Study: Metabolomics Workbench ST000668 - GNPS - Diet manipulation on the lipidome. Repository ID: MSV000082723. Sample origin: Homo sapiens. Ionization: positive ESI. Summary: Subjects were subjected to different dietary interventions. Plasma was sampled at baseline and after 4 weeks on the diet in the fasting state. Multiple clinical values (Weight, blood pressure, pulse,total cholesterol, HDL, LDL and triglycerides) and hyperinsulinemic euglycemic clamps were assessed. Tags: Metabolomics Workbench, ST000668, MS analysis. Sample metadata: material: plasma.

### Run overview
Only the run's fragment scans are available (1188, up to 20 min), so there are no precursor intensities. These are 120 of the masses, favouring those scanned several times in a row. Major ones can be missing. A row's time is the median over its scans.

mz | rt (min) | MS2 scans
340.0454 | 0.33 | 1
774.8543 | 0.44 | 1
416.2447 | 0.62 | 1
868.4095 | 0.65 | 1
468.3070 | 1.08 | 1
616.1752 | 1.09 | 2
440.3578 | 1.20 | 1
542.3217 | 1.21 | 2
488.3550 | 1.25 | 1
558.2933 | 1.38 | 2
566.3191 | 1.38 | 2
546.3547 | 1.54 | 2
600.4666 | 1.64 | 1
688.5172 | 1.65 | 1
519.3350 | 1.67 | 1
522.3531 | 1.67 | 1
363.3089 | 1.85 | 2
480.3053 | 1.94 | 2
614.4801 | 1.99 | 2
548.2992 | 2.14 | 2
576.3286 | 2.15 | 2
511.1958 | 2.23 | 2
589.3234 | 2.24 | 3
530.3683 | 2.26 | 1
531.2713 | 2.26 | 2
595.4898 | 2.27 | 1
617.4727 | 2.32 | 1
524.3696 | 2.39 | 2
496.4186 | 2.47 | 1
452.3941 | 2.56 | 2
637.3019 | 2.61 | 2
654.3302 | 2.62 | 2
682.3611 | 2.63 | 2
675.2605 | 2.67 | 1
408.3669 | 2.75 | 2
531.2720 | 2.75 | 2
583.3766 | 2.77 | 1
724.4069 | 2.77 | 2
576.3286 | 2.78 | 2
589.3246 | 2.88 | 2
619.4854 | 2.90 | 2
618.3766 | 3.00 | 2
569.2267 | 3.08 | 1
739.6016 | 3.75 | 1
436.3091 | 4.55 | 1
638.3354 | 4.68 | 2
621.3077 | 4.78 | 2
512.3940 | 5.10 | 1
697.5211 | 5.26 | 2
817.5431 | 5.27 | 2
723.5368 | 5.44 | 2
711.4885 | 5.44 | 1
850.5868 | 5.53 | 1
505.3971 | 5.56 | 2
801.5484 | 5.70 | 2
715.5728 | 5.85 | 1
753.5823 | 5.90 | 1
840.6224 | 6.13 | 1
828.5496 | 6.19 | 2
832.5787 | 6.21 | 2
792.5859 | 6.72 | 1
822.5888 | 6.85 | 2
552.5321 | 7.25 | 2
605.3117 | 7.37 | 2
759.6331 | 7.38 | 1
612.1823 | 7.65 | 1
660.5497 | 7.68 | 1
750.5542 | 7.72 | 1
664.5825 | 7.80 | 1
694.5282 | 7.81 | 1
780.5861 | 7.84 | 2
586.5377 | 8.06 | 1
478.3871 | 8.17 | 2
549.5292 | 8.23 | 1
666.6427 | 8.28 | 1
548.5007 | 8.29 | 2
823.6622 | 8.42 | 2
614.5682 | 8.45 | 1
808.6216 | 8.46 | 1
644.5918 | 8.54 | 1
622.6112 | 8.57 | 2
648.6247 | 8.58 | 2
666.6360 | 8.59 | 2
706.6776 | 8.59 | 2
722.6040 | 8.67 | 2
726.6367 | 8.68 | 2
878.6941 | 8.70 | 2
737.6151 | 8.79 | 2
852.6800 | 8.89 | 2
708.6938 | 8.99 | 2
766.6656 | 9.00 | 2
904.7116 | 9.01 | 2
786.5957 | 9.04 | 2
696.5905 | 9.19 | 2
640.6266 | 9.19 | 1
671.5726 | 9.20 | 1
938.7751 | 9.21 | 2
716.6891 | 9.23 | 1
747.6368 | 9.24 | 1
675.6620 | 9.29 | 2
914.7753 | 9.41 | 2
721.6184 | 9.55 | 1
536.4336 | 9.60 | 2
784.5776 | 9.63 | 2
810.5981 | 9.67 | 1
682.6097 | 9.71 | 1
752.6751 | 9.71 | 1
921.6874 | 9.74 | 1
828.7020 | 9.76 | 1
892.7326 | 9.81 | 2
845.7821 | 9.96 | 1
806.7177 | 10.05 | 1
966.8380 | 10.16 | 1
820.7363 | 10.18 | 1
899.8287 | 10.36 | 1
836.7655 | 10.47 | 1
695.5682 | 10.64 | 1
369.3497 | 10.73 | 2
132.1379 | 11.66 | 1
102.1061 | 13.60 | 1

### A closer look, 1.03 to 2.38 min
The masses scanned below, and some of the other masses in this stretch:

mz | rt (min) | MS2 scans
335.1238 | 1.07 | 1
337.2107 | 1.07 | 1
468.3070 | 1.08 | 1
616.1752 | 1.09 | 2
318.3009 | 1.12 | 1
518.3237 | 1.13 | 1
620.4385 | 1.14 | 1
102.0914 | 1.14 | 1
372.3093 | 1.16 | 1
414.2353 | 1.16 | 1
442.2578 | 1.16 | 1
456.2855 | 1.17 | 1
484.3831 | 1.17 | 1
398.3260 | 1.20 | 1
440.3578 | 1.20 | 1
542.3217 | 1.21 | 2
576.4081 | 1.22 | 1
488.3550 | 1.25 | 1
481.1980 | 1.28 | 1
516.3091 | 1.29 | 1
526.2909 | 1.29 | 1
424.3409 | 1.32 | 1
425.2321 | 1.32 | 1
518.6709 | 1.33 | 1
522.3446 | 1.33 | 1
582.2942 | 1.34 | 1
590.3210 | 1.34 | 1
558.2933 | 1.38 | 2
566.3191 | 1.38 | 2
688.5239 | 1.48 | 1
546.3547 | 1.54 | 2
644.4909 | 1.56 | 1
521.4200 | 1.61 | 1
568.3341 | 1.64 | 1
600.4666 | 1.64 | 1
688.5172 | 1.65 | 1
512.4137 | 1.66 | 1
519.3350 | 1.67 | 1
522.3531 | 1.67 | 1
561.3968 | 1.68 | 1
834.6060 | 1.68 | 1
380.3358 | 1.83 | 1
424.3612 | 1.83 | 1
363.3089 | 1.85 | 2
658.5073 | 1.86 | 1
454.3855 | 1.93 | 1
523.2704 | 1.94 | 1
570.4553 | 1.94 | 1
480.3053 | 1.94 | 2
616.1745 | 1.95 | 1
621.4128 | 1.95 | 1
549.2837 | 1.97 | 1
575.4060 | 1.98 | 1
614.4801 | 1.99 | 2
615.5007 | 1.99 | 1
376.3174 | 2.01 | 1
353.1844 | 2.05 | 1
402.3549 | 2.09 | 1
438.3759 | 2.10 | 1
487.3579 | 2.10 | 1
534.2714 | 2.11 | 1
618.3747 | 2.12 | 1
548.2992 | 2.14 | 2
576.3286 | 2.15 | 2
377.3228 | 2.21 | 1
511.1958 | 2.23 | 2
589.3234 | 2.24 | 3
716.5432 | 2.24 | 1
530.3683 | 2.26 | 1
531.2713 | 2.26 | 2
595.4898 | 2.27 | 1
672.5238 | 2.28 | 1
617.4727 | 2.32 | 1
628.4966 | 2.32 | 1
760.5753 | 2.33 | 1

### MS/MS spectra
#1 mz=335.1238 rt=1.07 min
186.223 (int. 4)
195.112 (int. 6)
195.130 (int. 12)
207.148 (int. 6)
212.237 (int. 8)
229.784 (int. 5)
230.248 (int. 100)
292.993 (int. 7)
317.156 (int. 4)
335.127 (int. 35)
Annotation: Ion formula C19H20NaO4+; adduct and structure open. Another ion of the same compound would help confirm this. Much of the strong signal is not assigned to this ion.

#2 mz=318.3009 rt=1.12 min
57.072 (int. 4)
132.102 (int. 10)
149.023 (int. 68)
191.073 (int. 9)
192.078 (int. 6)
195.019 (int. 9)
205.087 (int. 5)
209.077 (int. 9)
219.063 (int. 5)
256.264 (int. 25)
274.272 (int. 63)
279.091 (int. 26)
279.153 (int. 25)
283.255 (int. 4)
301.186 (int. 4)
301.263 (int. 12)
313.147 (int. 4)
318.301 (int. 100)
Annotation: C18H40NO3+; most likely C18H40NO3 as [M]+. No structure assigned.

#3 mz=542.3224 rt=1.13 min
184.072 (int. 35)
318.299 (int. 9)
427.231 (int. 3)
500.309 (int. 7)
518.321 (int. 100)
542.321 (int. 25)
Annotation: Ion formula C28H49NO7P+; adduct and structure open.

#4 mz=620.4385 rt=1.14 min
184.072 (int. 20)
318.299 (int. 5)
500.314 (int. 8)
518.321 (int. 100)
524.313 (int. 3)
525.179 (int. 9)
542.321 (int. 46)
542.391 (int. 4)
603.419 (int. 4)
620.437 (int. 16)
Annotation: Tentative composition C32H62NO10+. This scan alone may not settle the call. Much of the strong signal is not assigned to this ion.

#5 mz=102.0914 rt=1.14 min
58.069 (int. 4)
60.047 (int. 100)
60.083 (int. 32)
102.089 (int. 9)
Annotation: Tentative composition C5H12NO+. Much of the strong signal is not assigned to this ion.

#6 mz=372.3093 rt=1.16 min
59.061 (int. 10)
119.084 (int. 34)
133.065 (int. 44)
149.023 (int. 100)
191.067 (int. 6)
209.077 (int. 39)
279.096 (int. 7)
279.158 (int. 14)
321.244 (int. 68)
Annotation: Tentative composition C21H42NO4+. This scan alone may not settle the call.

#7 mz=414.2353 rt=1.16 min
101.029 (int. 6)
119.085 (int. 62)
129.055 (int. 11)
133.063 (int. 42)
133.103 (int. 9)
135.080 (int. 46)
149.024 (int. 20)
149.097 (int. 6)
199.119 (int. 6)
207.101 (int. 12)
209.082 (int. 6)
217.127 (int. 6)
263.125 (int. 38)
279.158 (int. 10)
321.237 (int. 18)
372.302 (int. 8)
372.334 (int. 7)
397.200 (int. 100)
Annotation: Small ions: 149.097 C10H13O+, 119.085 C9H11+.

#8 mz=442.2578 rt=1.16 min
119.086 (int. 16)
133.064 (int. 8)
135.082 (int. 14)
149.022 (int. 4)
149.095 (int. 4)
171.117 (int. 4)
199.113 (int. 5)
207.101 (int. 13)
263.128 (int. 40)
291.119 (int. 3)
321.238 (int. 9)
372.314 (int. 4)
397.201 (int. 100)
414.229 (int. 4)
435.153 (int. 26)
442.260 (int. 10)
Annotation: Losses from the precursor: C2H7N to 397.201. Small ions: 119.086 C9H11+.

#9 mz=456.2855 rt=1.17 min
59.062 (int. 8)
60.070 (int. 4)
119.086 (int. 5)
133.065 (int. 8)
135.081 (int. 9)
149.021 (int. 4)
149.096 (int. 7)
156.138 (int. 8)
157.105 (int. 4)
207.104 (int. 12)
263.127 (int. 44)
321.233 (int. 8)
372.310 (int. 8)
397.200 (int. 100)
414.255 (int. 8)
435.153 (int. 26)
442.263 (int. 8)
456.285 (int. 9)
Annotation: Small ions: 135.081 C9H11O+. Tentative formulas, best first: C24H43NO5P+ 0.13.

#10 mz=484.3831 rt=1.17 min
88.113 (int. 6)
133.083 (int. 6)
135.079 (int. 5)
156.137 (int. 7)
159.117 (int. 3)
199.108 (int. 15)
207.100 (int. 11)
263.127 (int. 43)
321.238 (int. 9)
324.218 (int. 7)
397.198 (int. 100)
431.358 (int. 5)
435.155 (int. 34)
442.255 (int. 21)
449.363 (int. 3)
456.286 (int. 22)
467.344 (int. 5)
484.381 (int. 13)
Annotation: Tentative composition C24H54NO8+. This scan alone may not settle the call. Much of the strong signal is not assigned to this ion.

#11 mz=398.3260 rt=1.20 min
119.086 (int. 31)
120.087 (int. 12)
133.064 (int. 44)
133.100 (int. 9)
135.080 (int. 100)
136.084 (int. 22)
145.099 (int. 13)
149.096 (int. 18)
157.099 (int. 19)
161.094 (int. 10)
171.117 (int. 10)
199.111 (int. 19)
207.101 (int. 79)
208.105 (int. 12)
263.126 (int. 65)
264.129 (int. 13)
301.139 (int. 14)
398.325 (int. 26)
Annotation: Tentative composition C23H44NO4+.
Assigned peaks: 119.086 C9H11+; 133.064 C9H9O+; 133.100 C10H13+; 135.080 C9H11O+; 149.096 C10H13O+; 171.117 C13H15+; 199.111 C14H15O+; 207.101 C12H15O3+; 398.325 precursor

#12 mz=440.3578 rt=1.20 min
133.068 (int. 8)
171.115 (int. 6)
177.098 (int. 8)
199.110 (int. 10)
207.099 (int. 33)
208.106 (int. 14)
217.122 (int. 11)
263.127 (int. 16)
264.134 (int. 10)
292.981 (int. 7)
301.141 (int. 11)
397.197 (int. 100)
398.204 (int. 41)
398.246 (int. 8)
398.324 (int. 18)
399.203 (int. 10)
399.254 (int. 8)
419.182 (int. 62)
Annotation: Tentative composition C22H50NO7+. This scan alone may not settle the call. Much of the strong signal is not assigned to this ion.

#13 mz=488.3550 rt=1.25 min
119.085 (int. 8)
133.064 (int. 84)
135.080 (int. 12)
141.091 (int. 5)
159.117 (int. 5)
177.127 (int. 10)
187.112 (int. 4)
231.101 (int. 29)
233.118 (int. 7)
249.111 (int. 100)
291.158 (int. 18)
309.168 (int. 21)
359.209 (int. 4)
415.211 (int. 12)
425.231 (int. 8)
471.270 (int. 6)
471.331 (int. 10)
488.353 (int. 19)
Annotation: Tentative composition C26H50NO7+. This spectrum alone may not be enough to confirm it.
Possible structures for C26H46O7 [M+NH4]+ (probability): 0.40 CC(C)(C)CC(C)(C)c1ccc(OCCOCCOCCOCCOCCOCCO)cc1; 0.60 none of these
Assigned peaks: 119.085 C9H11+; 133.064 C9H9O+; 135.080 C9H11O+; 141.091 C8H13O2+; 159.117 C12H15+; 177.127 C12H17O+; 187.112 C13H15O+; 231.101 C14H15O3+; 233.118 C14H17O3+; 249.111 C14H17O4+; 471.331 C26H47O7+ loss of NH3; 488.353 precursor

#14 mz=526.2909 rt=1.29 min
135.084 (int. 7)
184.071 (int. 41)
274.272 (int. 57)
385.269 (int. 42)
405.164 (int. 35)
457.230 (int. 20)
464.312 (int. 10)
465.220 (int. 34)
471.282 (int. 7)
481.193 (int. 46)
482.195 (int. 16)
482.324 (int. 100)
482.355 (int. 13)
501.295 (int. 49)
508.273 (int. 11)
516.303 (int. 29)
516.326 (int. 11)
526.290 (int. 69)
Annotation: Tentative composition C27H45NO7P+. Much of the strong signal is not assigned to this ion.

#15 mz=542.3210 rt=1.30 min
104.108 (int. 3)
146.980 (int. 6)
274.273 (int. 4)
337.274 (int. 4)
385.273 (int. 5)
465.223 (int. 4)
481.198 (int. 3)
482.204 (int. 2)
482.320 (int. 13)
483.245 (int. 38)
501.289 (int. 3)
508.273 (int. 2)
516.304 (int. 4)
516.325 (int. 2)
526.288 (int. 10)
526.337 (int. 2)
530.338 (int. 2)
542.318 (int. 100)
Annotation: A weak lead: LPC 18:2, C26H50NO7P, [M+Na]+.
Assigned peaks: 104.108 C5H14NO+; 274.273 C16H36NO2+; 337.274 C21H37O3+; 483.245 C23H41NaO7P+ loss of C3H9N; 516.304 C24H48NNaO7P+ loss of C2H2; 526.288 C25H46NNaO7P+ loss of CH4; 542.318 precursor

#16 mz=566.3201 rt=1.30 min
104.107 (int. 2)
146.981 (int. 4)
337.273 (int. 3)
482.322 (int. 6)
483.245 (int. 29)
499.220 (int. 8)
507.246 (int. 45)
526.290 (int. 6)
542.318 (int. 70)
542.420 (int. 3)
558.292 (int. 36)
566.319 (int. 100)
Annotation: Ion formula C28H50NNaO7P+; adduct and structure open.

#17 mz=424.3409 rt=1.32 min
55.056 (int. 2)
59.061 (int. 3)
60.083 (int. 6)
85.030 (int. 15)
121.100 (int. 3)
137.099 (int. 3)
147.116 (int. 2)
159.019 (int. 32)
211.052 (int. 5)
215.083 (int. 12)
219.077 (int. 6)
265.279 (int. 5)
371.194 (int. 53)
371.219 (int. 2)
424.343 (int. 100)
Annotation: Tentative composition C25H46NO4+. This scan alone may not settle the call. Much of the strong signal is not assigned to this ion.

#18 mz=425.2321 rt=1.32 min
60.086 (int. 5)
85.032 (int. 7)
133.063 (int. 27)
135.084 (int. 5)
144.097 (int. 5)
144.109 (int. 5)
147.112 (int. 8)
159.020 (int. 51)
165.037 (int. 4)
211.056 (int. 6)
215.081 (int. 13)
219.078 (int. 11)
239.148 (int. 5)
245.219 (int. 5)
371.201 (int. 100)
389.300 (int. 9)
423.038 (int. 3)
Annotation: Losses from the precursor: 3 H2O to 371.201. Small ions: 147.112 C6H15N2O2+.

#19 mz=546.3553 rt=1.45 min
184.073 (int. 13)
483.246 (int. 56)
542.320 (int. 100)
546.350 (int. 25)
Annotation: Tentative composition C28H53NO7P+. Much of the strong signal is not assigned to this ion.

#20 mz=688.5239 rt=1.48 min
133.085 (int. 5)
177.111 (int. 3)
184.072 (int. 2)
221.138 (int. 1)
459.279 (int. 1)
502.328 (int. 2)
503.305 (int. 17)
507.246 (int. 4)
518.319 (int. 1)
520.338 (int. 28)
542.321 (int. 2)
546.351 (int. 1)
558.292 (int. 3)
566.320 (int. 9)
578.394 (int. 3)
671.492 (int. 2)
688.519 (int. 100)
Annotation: Tentative composition C34H74NO12+.

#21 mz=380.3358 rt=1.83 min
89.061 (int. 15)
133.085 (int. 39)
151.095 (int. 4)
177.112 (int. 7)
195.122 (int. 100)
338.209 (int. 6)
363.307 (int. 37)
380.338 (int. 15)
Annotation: Likely 3,6,9,12-Tetraoxatetracosan-1-ol, CCCCCCCCCCCCOCCOCCOCCOCCO or a close isomer (C20H42O5, [M+NH4]+). Likely class: Organooxygen compounds.
Assigned peaks: 195.122 C8H19O5+; 380.338 precursor

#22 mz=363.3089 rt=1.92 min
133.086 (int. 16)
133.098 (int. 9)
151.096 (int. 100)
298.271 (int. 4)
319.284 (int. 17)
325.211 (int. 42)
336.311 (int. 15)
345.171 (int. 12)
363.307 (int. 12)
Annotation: Elutes with scan 21, and the two masses fit one molecule, C20H42O5, as [M+NH4]+ there and [M+H]+ here. Likely 3,6,9,12-Tetraoxatetracosan-1-ol, CCCCCCCCCCCCOCCOCCOCCOCCO or a close isomer (C20H42O5, [M+H]+). Likely class: Organooxygen compounds.
Possible structures for C20H42O5 [M+H]+ (probability): 0.31 3,6,9,12-Tetraoxatetracosan-1-ol, CCCCCCCCCCCCOCCOCCOCCOCCO; 0.69 none of these
Assigned peaks: 151.096 C6H15O4+; 319.284 C18H39O4+ loss of C2H4O; 363.307 precursor

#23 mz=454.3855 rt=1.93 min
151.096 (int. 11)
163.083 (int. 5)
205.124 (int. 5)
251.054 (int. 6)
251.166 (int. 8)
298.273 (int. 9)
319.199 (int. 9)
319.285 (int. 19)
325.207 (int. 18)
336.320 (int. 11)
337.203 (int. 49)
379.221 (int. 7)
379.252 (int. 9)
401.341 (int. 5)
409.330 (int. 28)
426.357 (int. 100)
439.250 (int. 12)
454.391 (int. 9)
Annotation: Losses from the precursor: C2H4 to 426.357, C2H7N to 409.330.

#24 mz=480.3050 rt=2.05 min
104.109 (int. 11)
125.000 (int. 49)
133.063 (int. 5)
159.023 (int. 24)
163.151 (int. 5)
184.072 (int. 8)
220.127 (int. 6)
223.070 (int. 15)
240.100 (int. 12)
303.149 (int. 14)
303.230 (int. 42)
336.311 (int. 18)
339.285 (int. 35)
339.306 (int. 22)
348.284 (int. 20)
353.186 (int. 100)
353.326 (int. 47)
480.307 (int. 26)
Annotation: Tentative composition C23H47NO7P+. This scan alone may not settle the call.

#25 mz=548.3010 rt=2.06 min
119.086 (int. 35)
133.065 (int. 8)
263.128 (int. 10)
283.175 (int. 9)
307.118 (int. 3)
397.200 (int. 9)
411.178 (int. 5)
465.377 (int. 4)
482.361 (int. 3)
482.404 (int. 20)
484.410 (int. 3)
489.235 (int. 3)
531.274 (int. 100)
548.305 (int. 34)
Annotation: C33H42NO6+; most likely C33H38O6 as [M+NH4]+. No structure assigned. This scan alone may not settle the call.
Assigned peaks: 119.086 C9H11+; 133.065 C9H9O+; 263.128 C15H19O4+; 397.200 C24H29O5+; 411.178 C24H27O6+; 531.274 C33H39O6+ loss of NH3; 548.305 precursor

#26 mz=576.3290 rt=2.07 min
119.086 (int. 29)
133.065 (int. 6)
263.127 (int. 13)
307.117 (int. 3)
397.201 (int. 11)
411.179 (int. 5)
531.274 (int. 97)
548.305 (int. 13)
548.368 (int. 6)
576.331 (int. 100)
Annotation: Losses from the precursor: C2H7N to 531.274. Small ions: 119.086 C9H11+. Tentative formulas, best first: C35H46NO6+ 0.37.

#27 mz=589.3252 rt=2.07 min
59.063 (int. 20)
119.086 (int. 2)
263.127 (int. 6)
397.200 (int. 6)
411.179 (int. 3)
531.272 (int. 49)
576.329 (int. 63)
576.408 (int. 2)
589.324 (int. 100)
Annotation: Tentative composition C35H45N2O6+. Another ion of the same compound would help confirm this.

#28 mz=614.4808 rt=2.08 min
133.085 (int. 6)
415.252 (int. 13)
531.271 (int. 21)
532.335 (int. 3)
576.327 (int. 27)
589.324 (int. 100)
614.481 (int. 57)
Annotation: C31H68NO10+; most likely C31H64O10 as [M+NH4]+. No structure assigned. Much of the strong signal is not assigned to this ion.

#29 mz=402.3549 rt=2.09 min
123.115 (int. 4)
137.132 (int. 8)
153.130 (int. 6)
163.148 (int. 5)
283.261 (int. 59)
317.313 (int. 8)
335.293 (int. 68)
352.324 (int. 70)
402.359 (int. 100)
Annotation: Small ions: 163.148 C12H19+, 137.132 C10H17+.

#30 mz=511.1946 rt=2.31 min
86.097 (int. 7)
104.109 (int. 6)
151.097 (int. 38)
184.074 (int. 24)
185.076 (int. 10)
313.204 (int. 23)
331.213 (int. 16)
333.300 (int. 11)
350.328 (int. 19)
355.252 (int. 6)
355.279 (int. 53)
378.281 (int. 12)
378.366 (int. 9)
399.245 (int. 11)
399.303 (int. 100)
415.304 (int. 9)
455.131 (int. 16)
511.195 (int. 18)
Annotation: Tentative composition C23H38NaO7P2+. Another ion of the same compound would help confirm this. Much of the strong signal is not assigned to this ion.

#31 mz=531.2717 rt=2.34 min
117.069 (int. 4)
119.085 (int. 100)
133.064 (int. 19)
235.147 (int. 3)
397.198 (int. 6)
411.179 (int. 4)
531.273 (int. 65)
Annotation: Small ions: 119.085 C9H11+. Tentative formulas, best first: C28H44NaO6S+ 0.16; C25H43N2O8S+ 0.14.

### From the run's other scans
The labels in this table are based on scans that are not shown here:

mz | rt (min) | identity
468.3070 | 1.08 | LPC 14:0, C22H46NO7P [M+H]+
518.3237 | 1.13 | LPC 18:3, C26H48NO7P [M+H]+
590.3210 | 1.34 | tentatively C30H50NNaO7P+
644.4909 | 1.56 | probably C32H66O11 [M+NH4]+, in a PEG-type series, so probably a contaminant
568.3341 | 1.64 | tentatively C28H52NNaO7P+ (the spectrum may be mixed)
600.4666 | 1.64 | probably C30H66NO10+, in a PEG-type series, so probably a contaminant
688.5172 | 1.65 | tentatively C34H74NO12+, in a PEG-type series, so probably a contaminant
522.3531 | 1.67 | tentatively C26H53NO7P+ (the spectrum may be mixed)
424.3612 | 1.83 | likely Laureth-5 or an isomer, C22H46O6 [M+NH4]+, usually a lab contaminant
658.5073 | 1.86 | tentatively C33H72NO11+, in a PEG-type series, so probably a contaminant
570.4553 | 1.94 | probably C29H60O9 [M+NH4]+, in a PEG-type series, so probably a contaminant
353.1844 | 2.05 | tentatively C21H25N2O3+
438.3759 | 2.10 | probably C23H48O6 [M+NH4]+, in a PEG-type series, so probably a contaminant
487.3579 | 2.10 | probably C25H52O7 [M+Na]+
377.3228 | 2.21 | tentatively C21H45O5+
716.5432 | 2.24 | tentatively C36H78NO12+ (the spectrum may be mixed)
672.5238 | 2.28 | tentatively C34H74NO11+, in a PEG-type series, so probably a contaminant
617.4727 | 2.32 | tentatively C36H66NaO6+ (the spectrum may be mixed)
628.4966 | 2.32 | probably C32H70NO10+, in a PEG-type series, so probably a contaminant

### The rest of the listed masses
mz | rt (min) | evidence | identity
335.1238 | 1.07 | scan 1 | probably C19H20NaO4+ (the spectrum may be mixed)
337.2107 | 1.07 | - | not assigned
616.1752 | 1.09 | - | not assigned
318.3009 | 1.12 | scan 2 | probably C18H40NO3 [M]+
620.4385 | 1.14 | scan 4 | tentatively C32H62NO10+ (the spectrum may be mixed)
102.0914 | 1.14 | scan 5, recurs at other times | tentatively C5H12NO+ (the spectrum may be mixed) (perhaps background, or a peak's tail)
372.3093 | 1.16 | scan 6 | tentatively C21H42NO4+
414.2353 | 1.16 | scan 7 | not assigned
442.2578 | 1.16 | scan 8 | not assigned
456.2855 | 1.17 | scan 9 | not assigned
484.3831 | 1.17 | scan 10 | tentatively C24H54NO8+ (the spectrum may be mixed)
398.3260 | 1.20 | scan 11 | tentatively C23H44NO4+
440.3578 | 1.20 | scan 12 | tentatively C22H50NO7+ (the spectrum may be mixed)
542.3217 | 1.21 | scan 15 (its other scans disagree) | tentatively LPC 18:2, C26H50NO7P [M+Na]+
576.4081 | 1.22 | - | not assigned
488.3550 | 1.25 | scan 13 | tentatively C26H50NO7+
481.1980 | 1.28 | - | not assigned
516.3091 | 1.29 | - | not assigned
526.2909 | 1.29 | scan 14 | tentatively C27H45NO7P+ (the spectrum may be mixed)
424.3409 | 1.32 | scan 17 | tentatively C25H46NO4+ (the spectrum may be mixed)
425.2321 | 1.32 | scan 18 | not assigned
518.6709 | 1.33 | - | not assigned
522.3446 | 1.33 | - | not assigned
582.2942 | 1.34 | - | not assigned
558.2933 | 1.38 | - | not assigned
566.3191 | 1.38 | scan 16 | probably C28H50NNaO7P+
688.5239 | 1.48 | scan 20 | tentatively C34H74NO12+
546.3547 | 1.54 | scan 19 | tentatively C28H53NO7P+ (the spectrum may be mixed)
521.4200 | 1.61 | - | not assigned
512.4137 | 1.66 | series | probably a PEG-type polymer or detergent, in a series with steps of C2H4O
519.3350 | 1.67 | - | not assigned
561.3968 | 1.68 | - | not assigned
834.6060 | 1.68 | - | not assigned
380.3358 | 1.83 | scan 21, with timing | probably [M+NH4]+ of the molecule that gives 363.3089 (likely 3,6,9,12-Tetraoxatetracosan-1-ol or an isomer), usually a lab contaminant
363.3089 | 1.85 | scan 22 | likely 3,6,9,12-Tetraoxatetracosan-1-ol or an isomer, C20H42O5 [M+H]+, usually a lab contaminant
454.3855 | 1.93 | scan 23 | not assigned
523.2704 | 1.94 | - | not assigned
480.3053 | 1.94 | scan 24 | tentatively C23H47NO7P+
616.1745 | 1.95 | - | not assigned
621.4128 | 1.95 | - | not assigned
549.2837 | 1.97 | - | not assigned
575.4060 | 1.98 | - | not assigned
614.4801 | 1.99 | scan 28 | probably C31H64O10 [M+NH4]+ (the spectrum may be mixed), in a PEG-type series, so probably a contaminant
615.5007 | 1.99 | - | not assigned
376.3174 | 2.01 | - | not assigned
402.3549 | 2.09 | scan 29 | not assigned
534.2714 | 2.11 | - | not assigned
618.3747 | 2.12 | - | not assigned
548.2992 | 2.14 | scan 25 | probably C33H38O6 [M+NH4]+
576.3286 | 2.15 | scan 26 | not assigned
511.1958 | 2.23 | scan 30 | tentatively C23H38NaO7P2+ (the spectrum may be mixed)
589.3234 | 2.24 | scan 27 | tentatively C35H45N2O6+
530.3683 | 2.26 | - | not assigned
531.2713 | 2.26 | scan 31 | not assigned
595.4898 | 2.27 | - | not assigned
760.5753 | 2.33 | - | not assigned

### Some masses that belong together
- At 1.85 min, 2 masses probably come from one molecule, likely 3,6,9,12-Tetraoxatetracosan-1-ol or an isomer (C20H42O5), usually a lab contaminant: 363.3089 [M+H]+ and 380.3358 [M+NH4]+.